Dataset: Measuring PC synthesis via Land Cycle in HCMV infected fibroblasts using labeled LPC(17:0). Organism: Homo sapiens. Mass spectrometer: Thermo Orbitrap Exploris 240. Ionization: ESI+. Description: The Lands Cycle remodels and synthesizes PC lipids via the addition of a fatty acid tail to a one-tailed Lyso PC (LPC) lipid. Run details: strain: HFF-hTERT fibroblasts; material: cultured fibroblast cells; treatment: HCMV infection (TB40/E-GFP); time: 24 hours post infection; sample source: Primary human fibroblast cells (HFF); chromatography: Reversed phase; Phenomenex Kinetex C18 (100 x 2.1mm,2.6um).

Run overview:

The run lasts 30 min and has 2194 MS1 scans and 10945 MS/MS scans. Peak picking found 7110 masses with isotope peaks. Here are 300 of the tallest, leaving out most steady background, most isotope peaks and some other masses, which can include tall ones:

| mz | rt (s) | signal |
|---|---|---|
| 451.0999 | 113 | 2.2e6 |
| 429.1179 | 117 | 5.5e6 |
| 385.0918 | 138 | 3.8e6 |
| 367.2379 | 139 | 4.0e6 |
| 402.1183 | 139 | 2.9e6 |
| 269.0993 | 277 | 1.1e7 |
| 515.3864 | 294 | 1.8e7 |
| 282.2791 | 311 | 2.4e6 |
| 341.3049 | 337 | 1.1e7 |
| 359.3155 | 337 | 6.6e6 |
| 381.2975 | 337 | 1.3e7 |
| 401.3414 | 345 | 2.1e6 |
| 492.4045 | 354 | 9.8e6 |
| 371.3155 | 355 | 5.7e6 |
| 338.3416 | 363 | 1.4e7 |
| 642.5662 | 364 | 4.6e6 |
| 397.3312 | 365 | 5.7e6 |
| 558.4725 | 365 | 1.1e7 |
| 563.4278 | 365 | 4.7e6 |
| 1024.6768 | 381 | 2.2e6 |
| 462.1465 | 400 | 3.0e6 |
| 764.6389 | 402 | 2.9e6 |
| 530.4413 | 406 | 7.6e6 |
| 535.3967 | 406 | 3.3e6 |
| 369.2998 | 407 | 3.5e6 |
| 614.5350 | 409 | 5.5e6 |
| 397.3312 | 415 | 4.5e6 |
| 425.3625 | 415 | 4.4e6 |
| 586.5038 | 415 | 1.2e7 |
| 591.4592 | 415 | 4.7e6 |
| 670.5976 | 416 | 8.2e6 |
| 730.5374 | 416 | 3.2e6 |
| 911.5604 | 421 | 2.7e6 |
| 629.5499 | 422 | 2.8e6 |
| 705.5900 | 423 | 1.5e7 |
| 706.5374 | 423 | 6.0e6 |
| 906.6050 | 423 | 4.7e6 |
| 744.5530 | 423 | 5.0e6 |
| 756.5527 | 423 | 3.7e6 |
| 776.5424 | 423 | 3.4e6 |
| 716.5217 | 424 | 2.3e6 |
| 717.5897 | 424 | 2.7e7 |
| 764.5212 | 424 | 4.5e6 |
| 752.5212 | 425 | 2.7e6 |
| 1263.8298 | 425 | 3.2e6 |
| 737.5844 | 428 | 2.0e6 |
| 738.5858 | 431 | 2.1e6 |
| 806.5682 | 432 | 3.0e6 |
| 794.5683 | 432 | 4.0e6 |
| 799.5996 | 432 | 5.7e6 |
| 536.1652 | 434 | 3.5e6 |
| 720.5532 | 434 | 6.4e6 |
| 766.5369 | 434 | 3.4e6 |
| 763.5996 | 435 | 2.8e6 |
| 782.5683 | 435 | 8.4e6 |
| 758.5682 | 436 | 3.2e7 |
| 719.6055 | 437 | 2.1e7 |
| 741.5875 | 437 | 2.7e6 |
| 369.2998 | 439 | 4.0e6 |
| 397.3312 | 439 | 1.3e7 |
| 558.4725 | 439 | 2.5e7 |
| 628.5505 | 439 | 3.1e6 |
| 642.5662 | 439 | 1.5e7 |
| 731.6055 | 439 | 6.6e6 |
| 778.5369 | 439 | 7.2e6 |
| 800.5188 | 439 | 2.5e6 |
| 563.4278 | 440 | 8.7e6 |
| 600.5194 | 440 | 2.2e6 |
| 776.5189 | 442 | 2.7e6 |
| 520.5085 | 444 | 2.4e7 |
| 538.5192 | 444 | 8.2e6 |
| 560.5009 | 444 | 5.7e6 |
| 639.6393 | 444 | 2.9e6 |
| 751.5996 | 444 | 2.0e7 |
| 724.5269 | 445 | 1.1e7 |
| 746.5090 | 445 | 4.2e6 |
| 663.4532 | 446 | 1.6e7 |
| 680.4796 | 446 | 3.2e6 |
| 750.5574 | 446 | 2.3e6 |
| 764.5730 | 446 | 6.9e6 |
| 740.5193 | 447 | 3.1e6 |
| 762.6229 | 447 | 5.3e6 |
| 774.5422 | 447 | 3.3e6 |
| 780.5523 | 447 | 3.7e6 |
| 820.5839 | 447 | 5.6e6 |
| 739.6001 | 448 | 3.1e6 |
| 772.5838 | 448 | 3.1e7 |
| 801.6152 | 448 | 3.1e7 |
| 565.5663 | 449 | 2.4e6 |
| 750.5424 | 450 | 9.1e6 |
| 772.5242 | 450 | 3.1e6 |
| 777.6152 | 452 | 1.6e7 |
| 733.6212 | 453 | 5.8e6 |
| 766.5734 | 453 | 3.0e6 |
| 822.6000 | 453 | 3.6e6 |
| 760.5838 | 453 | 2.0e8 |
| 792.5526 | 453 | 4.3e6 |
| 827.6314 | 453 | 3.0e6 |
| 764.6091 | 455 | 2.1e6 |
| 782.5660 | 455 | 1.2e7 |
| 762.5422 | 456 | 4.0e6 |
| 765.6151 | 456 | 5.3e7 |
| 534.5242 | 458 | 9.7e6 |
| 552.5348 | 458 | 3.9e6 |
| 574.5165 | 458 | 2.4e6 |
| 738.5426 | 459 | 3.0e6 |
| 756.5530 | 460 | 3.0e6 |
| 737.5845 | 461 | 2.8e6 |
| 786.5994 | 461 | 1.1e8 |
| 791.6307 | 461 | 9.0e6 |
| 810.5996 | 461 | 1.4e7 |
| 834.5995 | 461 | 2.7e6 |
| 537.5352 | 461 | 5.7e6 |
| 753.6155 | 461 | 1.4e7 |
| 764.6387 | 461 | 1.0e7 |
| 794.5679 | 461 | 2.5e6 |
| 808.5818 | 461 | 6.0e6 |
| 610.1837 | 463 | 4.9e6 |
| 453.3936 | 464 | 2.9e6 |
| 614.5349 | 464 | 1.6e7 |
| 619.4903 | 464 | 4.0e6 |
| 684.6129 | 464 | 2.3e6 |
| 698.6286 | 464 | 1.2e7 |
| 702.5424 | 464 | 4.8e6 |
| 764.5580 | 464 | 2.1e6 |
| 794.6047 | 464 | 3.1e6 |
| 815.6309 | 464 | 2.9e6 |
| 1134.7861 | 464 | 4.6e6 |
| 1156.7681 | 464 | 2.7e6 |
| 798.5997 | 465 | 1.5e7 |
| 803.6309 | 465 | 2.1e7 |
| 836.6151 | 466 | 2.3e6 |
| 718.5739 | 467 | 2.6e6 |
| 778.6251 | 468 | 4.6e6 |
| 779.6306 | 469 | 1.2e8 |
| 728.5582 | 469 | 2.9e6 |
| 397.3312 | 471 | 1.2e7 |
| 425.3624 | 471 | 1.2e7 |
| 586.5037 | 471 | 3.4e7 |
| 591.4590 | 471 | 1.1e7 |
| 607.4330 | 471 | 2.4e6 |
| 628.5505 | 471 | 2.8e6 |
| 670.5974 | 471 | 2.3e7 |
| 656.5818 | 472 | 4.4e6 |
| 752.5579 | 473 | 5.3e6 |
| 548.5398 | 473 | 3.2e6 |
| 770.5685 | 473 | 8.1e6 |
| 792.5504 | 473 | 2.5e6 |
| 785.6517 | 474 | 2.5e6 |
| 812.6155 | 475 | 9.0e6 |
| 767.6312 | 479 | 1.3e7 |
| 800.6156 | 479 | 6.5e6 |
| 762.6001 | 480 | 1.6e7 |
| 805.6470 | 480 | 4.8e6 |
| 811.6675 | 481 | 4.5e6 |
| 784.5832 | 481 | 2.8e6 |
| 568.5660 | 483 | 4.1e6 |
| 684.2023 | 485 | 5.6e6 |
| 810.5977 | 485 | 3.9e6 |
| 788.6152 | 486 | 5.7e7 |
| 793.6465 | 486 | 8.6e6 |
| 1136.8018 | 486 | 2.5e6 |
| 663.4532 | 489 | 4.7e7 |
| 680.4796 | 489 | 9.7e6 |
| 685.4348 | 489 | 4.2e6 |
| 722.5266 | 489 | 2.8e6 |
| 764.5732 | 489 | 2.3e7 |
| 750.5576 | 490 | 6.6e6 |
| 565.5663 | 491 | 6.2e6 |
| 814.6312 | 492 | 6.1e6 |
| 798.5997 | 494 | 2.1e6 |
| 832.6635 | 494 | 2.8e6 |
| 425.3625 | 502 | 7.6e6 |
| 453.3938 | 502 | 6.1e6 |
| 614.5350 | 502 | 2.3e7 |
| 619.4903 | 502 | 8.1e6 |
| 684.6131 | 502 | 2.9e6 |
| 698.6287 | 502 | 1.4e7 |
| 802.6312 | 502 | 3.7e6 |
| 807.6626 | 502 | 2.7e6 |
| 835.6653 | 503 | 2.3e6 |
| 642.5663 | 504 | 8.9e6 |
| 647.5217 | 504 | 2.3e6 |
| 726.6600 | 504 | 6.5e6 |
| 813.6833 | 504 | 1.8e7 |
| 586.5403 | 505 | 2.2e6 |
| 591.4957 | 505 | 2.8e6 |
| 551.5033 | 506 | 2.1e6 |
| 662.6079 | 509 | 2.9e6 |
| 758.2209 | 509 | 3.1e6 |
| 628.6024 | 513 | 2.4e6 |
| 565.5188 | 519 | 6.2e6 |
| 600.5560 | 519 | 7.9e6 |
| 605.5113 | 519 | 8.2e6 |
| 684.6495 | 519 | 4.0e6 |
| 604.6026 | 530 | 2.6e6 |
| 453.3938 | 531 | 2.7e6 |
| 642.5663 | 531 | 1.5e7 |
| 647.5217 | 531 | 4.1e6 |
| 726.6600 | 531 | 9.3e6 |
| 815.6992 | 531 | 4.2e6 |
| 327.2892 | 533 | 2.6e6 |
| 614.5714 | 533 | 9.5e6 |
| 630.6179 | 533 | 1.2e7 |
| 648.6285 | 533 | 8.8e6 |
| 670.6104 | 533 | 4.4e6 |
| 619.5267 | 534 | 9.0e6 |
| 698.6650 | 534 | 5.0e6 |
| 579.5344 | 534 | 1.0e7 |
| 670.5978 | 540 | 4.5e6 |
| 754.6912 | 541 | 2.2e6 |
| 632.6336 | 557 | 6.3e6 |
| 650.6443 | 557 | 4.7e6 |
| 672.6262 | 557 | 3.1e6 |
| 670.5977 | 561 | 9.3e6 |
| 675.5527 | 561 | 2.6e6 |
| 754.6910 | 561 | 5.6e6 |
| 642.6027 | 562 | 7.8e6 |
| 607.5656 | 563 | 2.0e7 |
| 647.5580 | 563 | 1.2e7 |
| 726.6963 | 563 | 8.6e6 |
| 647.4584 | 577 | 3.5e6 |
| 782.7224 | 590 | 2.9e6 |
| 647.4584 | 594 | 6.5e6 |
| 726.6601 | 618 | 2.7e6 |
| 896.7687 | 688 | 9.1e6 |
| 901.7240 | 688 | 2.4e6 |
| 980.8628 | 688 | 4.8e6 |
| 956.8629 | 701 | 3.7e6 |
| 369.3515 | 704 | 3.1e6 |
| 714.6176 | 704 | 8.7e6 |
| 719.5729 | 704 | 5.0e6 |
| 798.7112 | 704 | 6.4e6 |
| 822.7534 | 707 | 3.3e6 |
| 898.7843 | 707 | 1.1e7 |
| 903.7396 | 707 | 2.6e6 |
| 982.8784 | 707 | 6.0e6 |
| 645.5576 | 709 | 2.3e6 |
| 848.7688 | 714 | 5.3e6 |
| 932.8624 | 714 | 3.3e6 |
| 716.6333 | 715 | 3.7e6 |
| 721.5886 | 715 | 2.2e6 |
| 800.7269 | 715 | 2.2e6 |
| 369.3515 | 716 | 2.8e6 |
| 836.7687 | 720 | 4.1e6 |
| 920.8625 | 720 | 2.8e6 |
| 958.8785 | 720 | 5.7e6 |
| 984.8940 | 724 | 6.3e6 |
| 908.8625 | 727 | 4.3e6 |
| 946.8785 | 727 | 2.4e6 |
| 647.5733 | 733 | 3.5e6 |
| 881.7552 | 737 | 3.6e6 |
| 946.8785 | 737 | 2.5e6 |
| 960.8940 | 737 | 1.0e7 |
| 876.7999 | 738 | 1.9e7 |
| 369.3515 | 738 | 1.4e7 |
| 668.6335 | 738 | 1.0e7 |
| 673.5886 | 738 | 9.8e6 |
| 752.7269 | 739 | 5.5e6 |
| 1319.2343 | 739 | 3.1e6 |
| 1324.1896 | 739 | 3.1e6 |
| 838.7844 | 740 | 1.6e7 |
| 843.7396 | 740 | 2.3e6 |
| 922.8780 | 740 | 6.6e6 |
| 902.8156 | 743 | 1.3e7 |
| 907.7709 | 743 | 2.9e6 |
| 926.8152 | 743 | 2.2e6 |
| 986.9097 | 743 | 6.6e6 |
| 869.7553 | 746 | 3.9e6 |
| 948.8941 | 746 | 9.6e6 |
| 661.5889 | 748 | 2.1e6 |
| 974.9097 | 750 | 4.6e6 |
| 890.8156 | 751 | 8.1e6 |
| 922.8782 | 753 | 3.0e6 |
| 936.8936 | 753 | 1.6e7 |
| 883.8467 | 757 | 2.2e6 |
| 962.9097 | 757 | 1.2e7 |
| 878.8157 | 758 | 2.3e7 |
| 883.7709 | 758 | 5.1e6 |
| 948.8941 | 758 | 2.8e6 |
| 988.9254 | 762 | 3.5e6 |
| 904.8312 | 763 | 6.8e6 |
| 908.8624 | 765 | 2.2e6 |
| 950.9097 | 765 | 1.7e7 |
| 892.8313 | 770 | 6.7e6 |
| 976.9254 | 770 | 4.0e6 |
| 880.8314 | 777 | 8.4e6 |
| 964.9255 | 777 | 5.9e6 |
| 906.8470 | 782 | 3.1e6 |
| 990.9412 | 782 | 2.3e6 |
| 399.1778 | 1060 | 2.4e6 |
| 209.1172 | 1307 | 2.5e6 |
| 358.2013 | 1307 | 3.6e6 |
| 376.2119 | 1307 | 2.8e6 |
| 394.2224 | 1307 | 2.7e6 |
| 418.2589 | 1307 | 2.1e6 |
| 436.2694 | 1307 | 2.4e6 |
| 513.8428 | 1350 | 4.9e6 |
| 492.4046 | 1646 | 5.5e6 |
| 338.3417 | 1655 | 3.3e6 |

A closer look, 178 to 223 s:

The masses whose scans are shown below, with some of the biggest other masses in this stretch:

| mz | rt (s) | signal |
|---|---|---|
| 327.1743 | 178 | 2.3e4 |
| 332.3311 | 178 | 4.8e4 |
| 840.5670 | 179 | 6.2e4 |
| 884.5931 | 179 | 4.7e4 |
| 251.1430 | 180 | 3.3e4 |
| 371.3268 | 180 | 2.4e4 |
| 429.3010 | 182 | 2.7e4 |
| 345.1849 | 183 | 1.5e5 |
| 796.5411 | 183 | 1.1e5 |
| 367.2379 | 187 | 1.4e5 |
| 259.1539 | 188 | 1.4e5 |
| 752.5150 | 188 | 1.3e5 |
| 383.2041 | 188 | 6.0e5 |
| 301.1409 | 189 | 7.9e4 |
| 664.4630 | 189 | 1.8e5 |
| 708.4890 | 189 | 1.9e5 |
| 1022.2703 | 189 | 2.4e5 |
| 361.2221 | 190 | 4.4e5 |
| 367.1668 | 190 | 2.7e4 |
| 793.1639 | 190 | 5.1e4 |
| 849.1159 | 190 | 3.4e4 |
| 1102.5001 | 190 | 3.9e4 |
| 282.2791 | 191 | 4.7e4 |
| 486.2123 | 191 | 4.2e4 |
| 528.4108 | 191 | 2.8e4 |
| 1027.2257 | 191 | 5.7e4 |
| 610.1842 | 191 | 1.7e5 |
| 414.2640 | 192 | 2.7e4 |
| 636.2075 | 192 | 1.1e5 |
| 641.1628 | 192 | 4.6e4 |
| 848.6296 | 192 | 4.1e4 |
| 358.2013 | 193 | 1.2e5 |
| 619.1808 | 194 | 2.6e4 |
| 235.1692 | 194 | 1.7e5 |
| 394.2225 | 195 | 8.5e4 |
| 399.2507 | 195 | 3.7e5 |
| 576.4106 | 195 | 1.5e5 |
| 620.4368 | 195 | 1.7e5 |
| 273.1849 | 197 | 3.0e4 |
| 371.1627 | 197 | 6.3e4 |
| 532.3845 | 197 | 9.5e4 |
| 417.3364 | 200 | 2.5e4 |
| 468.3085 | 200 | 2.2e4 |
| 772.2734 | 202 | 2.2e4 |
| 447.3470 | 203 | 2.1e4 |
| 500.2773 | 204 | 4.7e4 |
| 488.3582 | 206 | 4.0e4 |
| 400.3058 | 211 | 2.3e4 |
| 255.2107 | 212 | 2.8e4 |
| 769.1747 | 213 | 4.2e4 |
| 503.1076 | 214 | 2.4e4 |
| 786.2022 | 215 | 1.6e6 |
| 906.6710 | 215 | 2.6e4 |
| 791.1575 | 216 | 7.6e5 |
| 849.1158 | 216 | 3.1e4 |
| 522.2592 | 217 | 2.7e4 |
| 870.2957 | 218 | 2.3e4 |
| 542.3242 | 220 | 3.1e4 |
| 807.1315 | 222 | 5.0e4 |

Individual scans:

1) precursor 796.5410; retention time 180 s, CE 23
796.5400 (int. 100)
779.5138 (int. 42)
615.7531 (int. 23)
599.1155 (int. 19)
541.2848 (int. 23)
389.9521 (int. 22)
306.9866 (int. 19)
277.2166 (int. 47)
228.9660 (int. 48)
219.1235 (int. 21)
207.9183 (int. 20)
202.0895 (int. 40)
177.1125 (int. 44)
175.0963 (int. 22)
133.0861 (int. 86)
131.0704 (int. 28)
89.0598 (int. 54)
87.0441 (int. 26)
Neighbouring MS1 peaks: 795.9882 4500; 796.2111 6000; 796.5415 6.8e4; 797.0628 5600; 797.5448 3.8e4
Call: Tentatively Triton X-100.13, CC(C)(C)CC(C)(C)c1ccc(OCCOCCOCCOCCOCCOCCOCCOCCOCCOCCOCCOCCOCCO)cc1 (C40H74O14, [M+NH4]+). (p = 0.51).
Peak formulas, by exact mass: 87.0441 C4H7O2+; 89.0598 C4H9O2+; 131.0704 C6H11O3+; 133.0861 C6H13O3+; 175.0963 C8H15O4+; 177.1125 C8H17O4+; 219.1235 C10H19O5+; 277.2166 C18H29O2+; 541.2848 C24H45O13+; 779.5138 C40H75O14+ loss of NH3; 796.5400 C40H78NO14+ precursor
Structure candidates for C40H74O14 [M+NH4]+, most likely first: Triton X-100.13, CC(C)(C)CC(C)(C)c1ccc(OCCOCCOCCOCCOCCOCCOCCOCCOCCOCCOCCOCCOCCO)cc1 51%; CCCCCCCCc1ccc(OCCOCCOCCOCCOCCOCCOCCOCCOCCOCCOCCOCCOCCO)cc1 17%; something else 32%

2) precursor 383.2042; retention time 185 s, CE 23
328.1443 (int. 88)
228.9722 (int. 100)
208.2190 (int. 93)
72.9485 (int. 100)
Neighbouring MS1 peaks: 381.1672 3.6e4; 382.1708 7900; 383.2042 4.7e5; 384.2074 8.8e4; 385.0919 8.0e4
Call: Tentative composition C18H32NaO7+. This scan alone may not settle the call. Much of the strong signal is not assigned to this ion.

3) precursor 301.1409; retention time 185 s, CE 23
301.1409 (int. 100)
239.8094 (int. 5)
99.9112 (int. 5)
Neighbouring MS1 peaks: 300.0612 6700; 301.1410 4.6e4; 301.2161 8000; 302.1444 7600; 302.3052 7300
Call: Tentative composition C16H22NaO4+. This scan alone may not settle the call.

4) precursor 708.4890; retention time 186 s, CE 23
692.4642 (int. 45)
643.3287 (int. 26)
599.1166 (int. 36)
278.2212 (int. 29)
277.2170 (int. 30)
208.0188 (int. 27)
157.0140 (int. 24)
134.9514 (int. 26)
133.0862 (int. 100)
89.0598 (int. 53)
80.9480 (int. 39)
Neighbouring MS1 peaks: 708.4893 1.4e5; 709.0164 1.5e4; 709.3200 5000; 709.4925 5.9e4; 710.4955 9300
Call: Ion formula C36H70NO12+; adduct and structure open. This scan alone may not settle the call.

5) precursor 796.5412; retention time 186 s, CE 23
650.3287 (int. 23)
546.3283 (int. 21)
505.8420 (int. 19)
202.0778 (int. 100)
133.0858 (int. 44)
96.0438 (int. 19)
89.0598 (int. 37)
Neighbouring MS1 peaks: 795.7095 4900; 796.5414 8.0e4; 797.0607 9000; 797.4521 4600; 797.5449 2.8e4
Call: Tentative composition C40H78NO14+. This scan alone may not settle the call. (p = 0.72).
Peak formulas, by exact mass: 89.0598 C4H9O2+; 96.0438 C5H6NO+; 133.0858 C6H13O3+; 202.0778 C16H10+•
Structure candidates for C40H74O14 [M+NH4]+, most likely first: Triton X-100.13, CC(C)(C)CC(C)(C)c1ccc(OCCOCCOCCOCCOCCOCCOCCOCCOCCOCCOCCOCCOCCO)cc1 9%; CCCCCCCCc1ccc(OCCOCCOCCOCCOCCOCCOCCOCCOCCOCCOCCOCCOCCO)cc1 3%; something else 88%

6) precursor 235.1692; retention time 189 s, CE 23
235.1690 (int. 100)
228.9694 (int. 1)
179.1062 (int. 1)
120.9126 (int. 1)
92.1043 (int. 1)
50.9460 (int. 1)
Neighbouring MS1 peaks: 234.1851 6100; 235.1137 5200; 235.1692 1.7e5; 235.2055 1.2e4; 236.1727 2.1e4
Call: Tentative composition C15H23O2+.

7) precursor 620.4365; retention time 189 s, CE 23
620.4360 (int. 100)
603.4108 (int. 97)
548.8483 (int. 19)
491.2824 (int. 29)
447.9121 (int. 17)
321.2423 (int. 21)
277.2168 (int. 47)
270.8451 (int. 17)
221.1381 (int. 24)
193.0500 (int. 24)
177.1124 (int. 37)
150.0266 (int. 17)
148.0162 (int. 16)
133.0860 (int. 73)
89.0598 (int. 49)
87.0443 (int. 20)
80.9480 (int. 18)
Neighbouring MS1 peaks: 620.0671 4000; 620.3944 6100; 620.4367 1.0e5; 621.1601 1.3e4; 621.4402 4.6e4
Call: Tentatively Igepal CA, CC(C)(C)CC(C)(C)c1ccc(OCCOCCOCCOCCOCCOCCOCCOCCOCCO)cc1 (C32H58O10, [M+NH4]+). (p = 0.66).
Peak formulas, by exact mass: 87.0443 C4H7O2+; 89.0598 C4H9O2+; 133.0860 C6H13O3+; 177.1124 C8H17O4+; 193.0500 C10H9O4+; 221.1381 C10H21O5+; 277.2168 C18H29O2+; 321.2423 C20H33O3+; 603.4108 C32H59O10+ loss of NH3; 620.4360 C32H62NO10+ precursor
Structure candidates for C32H58O10 [M+NH4]+, most likely first: Igepal CA, CC(C)(C)CC(C)(C)c1ccc(OCCOCCOCCOCCOCCOCCOCCOCCOCCO)cc1 66%; CCCCCCCCc1ccc(OCCOCCOCCOCCOCCOCCOCCOCCOCCO)cc1 6%; something else 28%

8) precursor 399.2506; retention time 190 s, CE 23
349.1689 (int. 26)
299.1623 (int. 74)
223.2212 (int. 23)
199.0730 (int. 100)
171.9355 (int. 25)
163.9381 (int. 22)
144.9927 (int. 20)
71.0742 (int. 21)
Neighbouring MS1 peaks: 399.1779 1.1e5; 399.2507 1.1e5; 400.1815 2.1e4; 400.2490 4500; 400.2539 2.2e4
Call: Tentatively Tri(butoxyethyl)phosphate, CCCCOCCOP(=O)(OCCOCCCC)OCCOCCCC (C18H39O7P, [M+H]+). (p = 0.61) The spectrum may be mixed.
Peak formulas, by exact mass: 199.0730 C6H16O5P+; 299.1623 C12H28O6P+
Structure candidates for C18H39O7P [M+H]+, most likely first: Tri(butoxyethyl)phosphate, CCCCOCCOP(=O)(OCCOCCCC)OCCOCCCC 80%; tris[1-(2-methylpropoxy)ethyl] phosphate, CC(C)COC(C)OP(=O)(OC(C)OCC(C)C)OC(C)OCC(C)C 6%; something else 14%

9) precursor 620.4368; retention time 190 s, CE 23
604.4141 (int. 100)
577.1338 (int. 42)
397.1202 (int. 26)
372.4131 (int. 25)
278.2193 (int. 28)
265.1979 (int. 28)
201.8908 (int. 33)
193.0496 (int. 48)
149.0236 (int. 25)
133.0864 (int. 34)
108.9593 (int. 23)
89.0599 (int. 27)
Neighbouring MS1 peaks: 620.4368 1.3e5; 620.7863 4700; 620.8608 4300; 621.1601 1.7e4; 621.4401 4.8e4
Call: Ion formula C32H62NO10+; adduct and structure open. This scan alone may not settle the call.

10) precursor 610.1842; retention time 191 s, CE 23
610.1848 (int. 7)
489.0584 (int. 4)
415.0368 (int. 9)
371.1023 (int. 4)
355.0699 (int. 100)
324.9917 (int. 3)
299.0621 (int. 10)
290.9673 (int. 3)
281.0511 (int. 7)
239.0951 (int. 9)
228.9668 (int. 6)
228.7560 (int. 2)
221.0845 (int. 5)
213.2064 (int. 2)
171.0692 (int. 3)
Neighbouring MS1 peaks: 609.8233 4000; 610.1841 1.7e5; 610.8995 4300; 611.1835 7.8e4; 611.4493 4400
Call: Reads as siloxane background ion. (p = 0.95)

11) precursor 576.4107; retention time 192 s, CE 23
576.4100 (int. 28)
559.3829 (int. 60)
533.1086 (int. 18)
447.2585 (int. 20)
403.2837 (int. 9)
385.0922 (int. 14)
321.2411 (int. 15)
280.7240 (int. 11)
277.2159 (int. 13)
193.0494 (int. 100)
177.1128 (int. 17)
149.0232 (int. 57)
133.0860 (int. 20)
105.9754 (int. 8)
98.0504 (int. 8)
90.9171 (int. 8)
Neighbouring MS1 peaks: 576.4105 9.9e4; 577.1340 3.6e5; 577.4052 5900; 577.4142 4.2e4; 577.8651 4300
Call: Likely formula C30H54O9 ([M+NH4]+, ion C30H58NO9+). (p = 0.97). Class: Benzene and substituted derivatives.
Peak formulas, by exact mass: 133.0860 C6H13O3+; 149.0232 C8H5O3+; 177.1128 C8H17O4+; 193.0494 C10H9O4+; 277.2159 C18H29O2+; 447.2585 C22H39O9+; 559.3829 C30H55O9+ loss of NH3; 576.4100 C30H58NO9+ precursor
Structure candidates for C30H54O9 [M+NH4]+, most likely first: Anapoe-X-114, CC(C)(C)CC(C)(C)c1ccc(OCCOCCOCCOCCOCCOCCOCCOCCO)cc1 48%; CCCCCCCCc1ccc(OCCOCCOCCOCCOCCOCCOCCOCCO)cc1 4%; something else 48%

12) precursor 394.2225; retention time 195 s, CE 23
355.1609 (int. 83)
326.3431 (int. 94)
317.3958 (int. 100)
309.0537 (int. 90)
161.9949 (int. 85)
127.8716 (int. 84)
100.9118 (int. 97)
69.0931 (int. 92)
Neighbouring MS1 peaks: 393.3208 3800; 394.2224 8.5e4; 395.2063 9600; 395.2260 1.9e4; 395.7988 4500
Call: Tentative composition C21H32NO6+. Another ion of the same compound would help confirm this. Much of the strong signal is not assigned to this ion.

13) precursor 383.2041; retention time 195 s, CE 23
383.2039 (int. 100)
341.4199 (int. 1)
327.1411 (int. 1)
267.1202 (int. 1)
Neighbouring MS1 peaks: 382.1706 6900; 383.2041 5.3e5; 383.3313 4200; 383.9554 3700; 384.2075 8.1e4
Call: C18H32O7, seen as [M+Na]+; assigned to Tributyl citrate, CCCCOC(=O)CC(O)(CC(=O)OCCCC)C(=O)OCCCC. (p = 0.96).
Peak formulas, by exact mass: 267.1202 C12H20NaO5+; 327.1411 C14H24NaO7+ loss of C4H8; 383.2039 C18H32NaO7+ precursor
Structure candidates for C18H32O7 [M+Na]+, most likely first: Tributyl citrate, CCCCOC(=O)CC(O)(CC(=O)OCCCC)C(=O)OCCCC 96%; something else 4%

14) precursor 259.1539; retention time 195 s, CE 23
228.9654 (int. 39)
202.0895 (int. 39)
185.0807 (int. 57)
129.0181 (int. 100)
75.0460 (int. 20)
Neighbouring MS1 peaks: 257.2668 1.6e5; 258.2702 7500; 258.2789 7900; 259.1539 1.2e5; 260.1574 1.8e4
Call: Likely formula C13H22O5 ([M+H]+, ion C13H23O5+). This scan alone may not settle the call. (p = 0.86).
Peak formulas, by exact mass: 129.0181 C5H5O4+; 185.0807 C9H13O4+ loss of C4H10O
Structure candidates for C13H22O5 [M+H]+, most likely first: dibutyl 3-oxopentanedioate, CCCCOC(=O)CC(=O)CC(=O)OCCCC 7%; dibutyl 2-acetylpropanedioate, CCCCOC(=O)C(C(C)=O)C(=O)OCCCC 4%; something else 89%

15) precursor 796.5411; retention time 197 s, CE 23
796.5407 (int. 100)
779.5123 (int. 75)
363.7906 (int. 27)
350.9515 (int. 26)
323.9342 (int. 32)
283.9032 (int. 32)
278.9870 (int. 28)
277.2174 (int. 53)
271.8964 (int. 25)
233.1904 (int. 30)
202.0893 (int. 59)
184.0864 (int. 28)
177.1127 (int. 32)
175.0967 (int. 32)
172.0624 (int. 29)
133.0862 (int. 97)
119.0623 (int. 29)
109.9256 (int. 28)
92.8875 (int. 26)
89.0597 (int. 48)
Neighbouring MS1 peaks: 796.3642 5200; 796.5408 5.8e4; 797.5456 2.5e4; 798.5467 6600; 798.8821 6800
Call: Tentative composition C40H78NO14+. This scan alone may not settle the call.

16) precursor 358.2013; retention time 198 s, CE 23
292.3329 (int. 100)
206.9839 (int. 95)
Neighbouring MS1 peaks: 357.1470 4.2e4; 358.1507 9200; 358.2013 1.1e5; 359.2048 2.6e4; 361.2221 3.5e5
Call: Tentative composition C21H28NO4+. This scan alone may not settle the call.

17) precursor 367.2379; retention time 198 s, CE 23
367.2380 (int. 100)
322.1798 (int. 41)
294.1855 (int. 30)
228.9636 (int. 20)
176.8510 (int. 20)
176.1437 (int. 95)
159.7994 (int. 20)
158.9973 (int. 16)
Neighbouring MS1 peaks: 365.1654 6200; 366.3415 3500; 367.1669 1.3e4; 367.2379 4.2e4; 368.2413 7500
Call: Likely 2-Benzyl-2-dimethylamino-1-(4-morpholinophenyl)-1-butanone, CCC(Cc1ccccc1)(C(=O)c1ccc(N2CCOCC2)cc1)N(C)C (C23H30N2O2, [M+H]+). (p = 0.83).
Peak formulas, by exact mass: 176.1437 C12H18N+ from *C(CC)(Cc1ccccc1)N(C)C; 294.1855 C20H24NO+ loss of C3H7NO; 322.1798 C21H24NO2+ loss of C2H7N; 367.2380 C23H31N2O2+ precursor
Structure candidates for C23H30N2O2 [M+H]+, most likely first: 2-Benzyl-2-dimethylamino-1-(4-morpholinophenyl)-1-butanone, CCC(Cc1ccccc1)(C(=O)c1ccc(N2CCOCC2)cc1)N(C)C 83%; Cc1ccc(CC(C)(C(=O)c2ccc(N3CCOCC3)cc2)N(C)C)cc1 3%; something else 14%

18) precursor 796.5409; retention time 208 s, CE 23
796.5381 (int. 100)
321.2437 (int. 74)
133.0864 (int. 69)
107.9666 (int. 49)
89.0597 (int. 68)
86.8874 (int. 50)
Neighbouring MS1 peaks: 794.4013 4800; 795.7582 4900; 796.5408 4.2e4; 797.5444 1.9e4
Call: Tentative composition C40H78NO14+. This scan alone may not settle the call.

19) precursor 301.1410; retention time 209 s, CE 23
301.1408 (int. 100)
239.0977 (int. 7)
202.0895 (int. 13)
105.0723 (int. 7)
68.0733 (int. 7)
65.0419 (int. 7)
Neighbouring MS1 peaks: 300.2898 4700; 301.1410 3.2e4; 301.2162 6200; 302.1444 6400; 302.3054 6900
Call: Tentative composition C16H22NaO4+. This scan alone may not settle the call.

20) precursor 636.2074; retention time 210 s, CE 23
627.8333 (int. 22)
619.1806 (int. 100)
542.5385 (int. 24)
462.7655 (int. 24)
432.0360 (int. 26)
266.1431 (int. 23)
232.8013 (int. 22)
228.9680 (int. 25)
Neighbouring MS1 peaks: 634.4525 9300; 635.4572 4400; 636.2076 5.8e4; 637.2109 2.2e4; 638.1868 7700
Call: Mass differences fit NH3 to 619.1806. Ranked ion formulas (unconfirmed): C30H34F3N3O7P+, score 0.11.

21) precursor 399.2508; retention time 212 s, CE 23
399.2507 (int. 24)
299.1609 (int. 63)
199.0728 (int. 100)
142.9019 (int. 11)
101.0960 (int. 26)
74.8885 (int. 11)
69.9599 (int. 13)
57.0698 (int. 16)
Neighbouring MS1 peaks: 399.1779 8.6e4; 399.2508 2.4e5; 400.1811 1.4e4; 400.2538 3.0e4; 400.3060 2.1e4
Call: Likely Tri(butoxyethyl)phosphate, CCCCOCCOP(=O)(OCCOCCCC)OCCOCCCC (C18H39O7P, [M+H]+). (p = 0.87). Class: Organic phosphoric acids and derivatives.
Peak formulas, by exact mass: 57.0698 C4H9+ from *CCCC; 101.0960 C6H13O+ from *CCOCCCC; 199.0728 C6H16O5P+; 299.1609 C12H28O6P+ from *OP(=O)(OCCOCCCC)OCCOCCCC; 399.2507 C18H40O7P+ precursor
Structure candidates for C18H39O7P [M+H]+, most likely first: Tri(butoxyethyl)phosphate, CCCCOCCOP(=O)(OCCOCCCC)OCCOCCCC 87%; something else 13%

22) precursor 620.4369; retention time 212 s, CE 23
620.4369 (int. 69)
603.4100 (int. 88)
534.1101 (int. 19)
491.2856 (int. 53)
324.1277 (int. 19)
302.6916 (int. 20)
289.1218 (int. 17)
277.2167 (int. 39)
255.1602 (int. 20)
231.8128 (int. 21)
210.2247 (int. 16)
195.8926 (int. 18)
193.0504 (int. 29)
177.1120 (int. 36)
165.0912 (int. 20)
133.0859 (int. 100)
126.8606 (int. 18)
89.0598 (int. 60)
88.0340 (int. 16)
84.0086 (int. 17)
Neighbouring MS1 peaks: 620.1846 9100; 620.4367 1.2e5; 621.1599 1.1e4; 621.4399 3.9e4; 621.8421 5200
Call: Tentatively Igepal CA, CC(C)(C)CC(C)(C)c1ccc(OCCOCCOCCOCCOCCOCCOCCOCCOCCO)cc1 (C32H58O10, [M+NH4]+). (p = 0.64). Class: Benzene and substituted derivatives.
Peak formulas, by exact mass: 89.0598 C4H9O2+; 133.0859 C6H13O3+; 165.0912 C10H13O2+; 177.1120 C8H17O4+; 193.0504 C10H9O4+; 277.2167 C18H29O2+; 289.1218 C20H17O2+; 491.2856 C24H43O10+; 603.4100 C32H59O10+ loss of NH3; 620.4369 C32H62NO10+ precursor
Structure candidates for C32H58O10 [M+NH4]+, most likely first: Igepal CA, CC(C)(C)CC(C)(C)c1ccc(OCCOCCOCCOCCOCCOCCOCCOCCOCCO)cc1 64%; CCCCCCCCc1ccc(OCCOCCOCCOCCOCCOCCOCCOCCOCCO)cc1 6%; something else 30%

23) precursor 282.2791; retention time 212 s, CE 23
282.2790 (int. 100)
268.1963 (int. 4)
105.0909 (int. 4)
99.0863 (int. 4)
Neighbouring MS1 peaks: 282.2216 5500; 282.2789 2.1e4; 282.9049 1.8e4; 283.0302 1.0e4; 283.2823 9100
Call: Tentative composition C18H36NO+. May be an in-source fragment. The spectrum may be mixed.

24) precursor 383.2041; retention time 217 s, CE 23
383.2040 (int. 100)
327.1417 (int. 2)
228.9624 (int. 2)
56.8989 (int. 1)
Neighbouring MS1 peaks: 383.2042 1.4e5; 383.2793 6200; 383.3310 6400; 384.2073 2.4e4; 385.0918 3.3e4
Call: Tentative composition C18H32NaO7+. This scan alone may not settle the call.

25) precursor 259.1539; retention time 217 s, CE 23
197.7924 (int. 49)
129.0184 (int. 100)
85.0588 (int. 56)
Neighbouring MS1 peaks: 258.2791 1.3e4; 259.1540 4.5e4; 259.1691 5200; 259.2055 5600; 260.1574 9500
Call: Ion formula C13H23O5+; adduct and structure open. This scan alone may not settle the call.

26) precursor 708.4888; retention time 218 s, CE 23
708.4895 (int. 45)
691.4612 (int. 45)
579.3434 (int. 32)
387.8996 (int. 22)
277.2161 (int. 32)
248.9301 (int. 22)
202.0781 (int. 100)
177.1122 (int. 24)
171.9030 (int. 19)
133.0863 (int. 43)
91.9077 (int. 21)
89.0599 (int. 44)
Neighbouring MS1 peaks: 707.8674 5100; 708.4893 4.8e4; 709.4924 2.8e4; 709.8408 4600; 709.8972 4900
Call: Likely formula C36H66O12 ([M+NH4]+, ion C36H70NO12+). This scan alone may not settle the call. (p = 0.91).
Peak formulas, by exact mass: 89.0599 C4H9O2+; 133.0863 C6H13O3+; 177.1122 C8H17O4+; 202.0781 C16H10+•; 277.2161 C18H29O2+; 691.4612 C36H67O12+ loss of NH3; 708.4895 C36H70NO12+ precursor
Structure candidates for C36H66O12 [M+NH4]+, most likely first: Octoxynol-11, CC(C)(C)CC(C)(C)c1ccc(OCCOCCOCCOCCOCCOCCOCCOCCOCCOCCOCCO)cc1 46%; CCCCCCCCc1ccc(OCCOCCOCCOCCOCCOCCOCCOCCOCCOCCOCCO)cc1 10%; something else 44%

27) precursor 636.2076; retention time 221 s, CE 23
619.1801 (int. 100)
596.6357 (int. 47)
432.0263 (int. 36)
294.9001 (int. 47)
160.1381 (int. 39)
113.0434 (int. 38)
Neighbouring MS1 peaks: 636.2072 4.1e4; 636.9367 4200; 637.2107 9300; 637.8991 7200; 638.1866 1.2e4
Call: Tentative composition C33H34NO12+. This scan alone may not settle the call. Much of the strong signal is not assigned to this ion.

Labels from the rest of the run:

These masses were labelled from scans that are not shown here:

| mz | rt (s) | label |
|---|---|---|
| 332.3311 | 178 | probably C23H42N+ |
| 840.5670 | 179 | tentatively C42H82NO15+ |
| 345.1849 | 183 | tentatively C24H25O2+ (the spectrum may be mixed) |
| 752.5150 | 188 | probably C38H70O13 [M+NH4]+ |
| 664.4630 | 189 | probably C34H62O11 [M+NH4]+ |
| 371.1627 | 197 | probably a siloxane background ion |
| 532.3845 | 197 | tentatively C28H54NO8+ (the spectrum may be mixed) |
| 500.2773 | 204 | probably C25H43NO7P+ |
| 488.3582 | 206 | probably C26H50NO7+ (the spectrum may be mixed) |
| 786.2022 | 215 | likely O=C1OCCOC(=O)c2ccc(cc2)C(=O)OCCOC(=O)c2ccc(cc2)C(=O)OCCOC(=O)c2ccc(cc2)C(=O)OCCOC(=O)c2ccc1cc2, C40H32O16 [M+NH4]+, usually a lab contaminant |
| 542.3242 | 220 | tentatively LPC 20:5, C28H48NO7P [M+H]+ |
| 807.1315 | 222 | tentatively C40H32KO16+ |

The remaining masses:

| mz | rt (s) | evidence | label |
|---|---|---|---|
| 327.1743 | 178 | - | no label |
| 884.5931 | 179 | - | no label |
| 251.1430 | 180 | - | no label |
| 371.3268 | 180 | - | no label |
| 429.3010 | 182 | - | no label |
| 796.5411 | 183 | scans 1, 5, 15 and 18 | tentatively Triton X-100.13, C40H74O14 [M+NH4]+, usually a lab contaminant |
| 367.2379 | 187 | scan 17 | likely 2-Benzyl-2-dimethylamino-1-(4-morpholinophenyl)-1-butanone, C23H30N2O2 [M+H]+, usually a lab contaminant |
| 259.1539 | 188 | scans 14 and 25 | probably C13H22O5 [M+H]+ |
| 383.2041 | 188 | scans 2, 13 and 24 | Tributyl citrate, C18H32O7 [M+Na]+, usually a lab contaminant |
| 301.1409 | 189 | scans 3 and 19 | tentatively C16H22NaO4+ |
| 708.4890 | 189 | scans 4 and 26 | probably C36H66O12 [M+NH4]+ |
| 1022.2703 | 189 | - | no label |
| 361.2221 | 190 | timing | probably [M+H]+ of the molecule that gives 383.2041 (Tributyl citrate), usually a lab contaminant |
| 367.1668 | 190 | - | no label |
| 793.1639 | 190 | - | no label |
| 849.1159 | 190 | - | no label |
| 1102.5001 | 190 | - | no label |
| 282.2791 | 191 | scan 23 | tentatively C18H36NO+ (the spectrum may be mixed) |
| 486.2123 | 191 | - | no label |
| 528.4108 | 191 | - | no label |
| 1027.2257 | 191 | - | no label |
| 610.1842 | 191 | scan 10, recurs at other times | probably a siloxane background ion (perhaps background, or a peak's tail) |
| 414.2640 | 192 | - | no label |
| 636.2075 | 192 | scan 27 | tentatively C33H34NO12+ (the spectrum may be mixed), which with 619.1808 and 641.1628 fits [M+NH4]+ of C33H30O12 |
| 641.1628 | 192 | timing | probably [M+Na]+ of the molecule that gives 636.2075 (tentatively C33H30O12) |
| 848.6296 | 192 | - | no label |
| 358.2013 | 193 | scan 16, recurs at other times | tentatively C21H28NO4+ (perhaps background, or a peak's tail) |
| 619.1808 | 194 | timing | probably [M+H]+ of the molecule that gives 636.2075 (tentatively C33H30O12) |
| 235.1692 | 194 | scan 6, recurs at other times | tentatively C15H23O2+ (perhaps background, or a peak's tail) |
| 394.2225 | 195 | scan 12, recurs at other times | tentatively C21H32NO6+ (the spectrum may be mixed) (perhaps background, or a peak's tail) |
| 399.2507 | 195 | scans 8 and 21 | likely Tri(butoxyethyl)phosphate, C18H39O7P [M+H]+, usually a lab contaminant |
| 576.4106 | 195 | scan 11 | probably C30H54O9 [M+NH4]+ |
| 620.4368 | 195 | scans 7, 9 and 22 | tentatively Igepal CA, C32H58O10 [M+NH4]+, usually a lab contaminant |
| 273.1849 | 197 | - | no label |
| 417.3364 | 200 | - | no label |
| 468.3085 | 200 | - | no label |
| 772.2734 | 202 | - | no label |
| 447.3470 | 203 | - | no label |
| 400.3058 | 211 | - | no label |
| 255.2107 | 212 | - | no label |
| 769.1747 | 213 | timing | probably [M+H]+ of the molecule that gives 786.2022 (C40H32O16), usually a lab contaminant |
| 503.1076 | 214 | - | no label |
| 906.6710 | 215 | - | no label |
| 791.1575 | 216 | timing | probably [M+Na]+ of the molecule that gives 786.2022 (C40H32O16), usually a lab contaminant |
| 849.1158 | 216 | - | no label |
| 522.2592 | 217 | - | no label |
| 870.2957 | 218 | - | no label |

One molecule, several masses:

- At 188 s, 2 masses probably come from one molecule, Tributyl citrate (C18H32O7), usually a lab contaminant: 383.2041 [M+Na]+ and 361.2221 [M+H]+.
- At 192 s, 3 masses probably come from one molecule, C33H30O12: 636.2075 [M+NH4]+, 619.1808 [M+H]+ and 641.1628 [M+Na]+.
- At 215 s, 3 masses probably come from one molecule, likely O=C1OCCOC(=O)c2ccc(cc2)C(=O)OCCOC(=O)c2ccc(cc2)C(=O)OCCOC(=O)c2ccc(cc2)C(=O)OCCOC(=O)c2ccc1cc2 (C40H32O16), usually a lab contaminant: 786.2022 [M+NH4]+, 769.1747 [M+H]+ and 791.1575 [M+Na]+.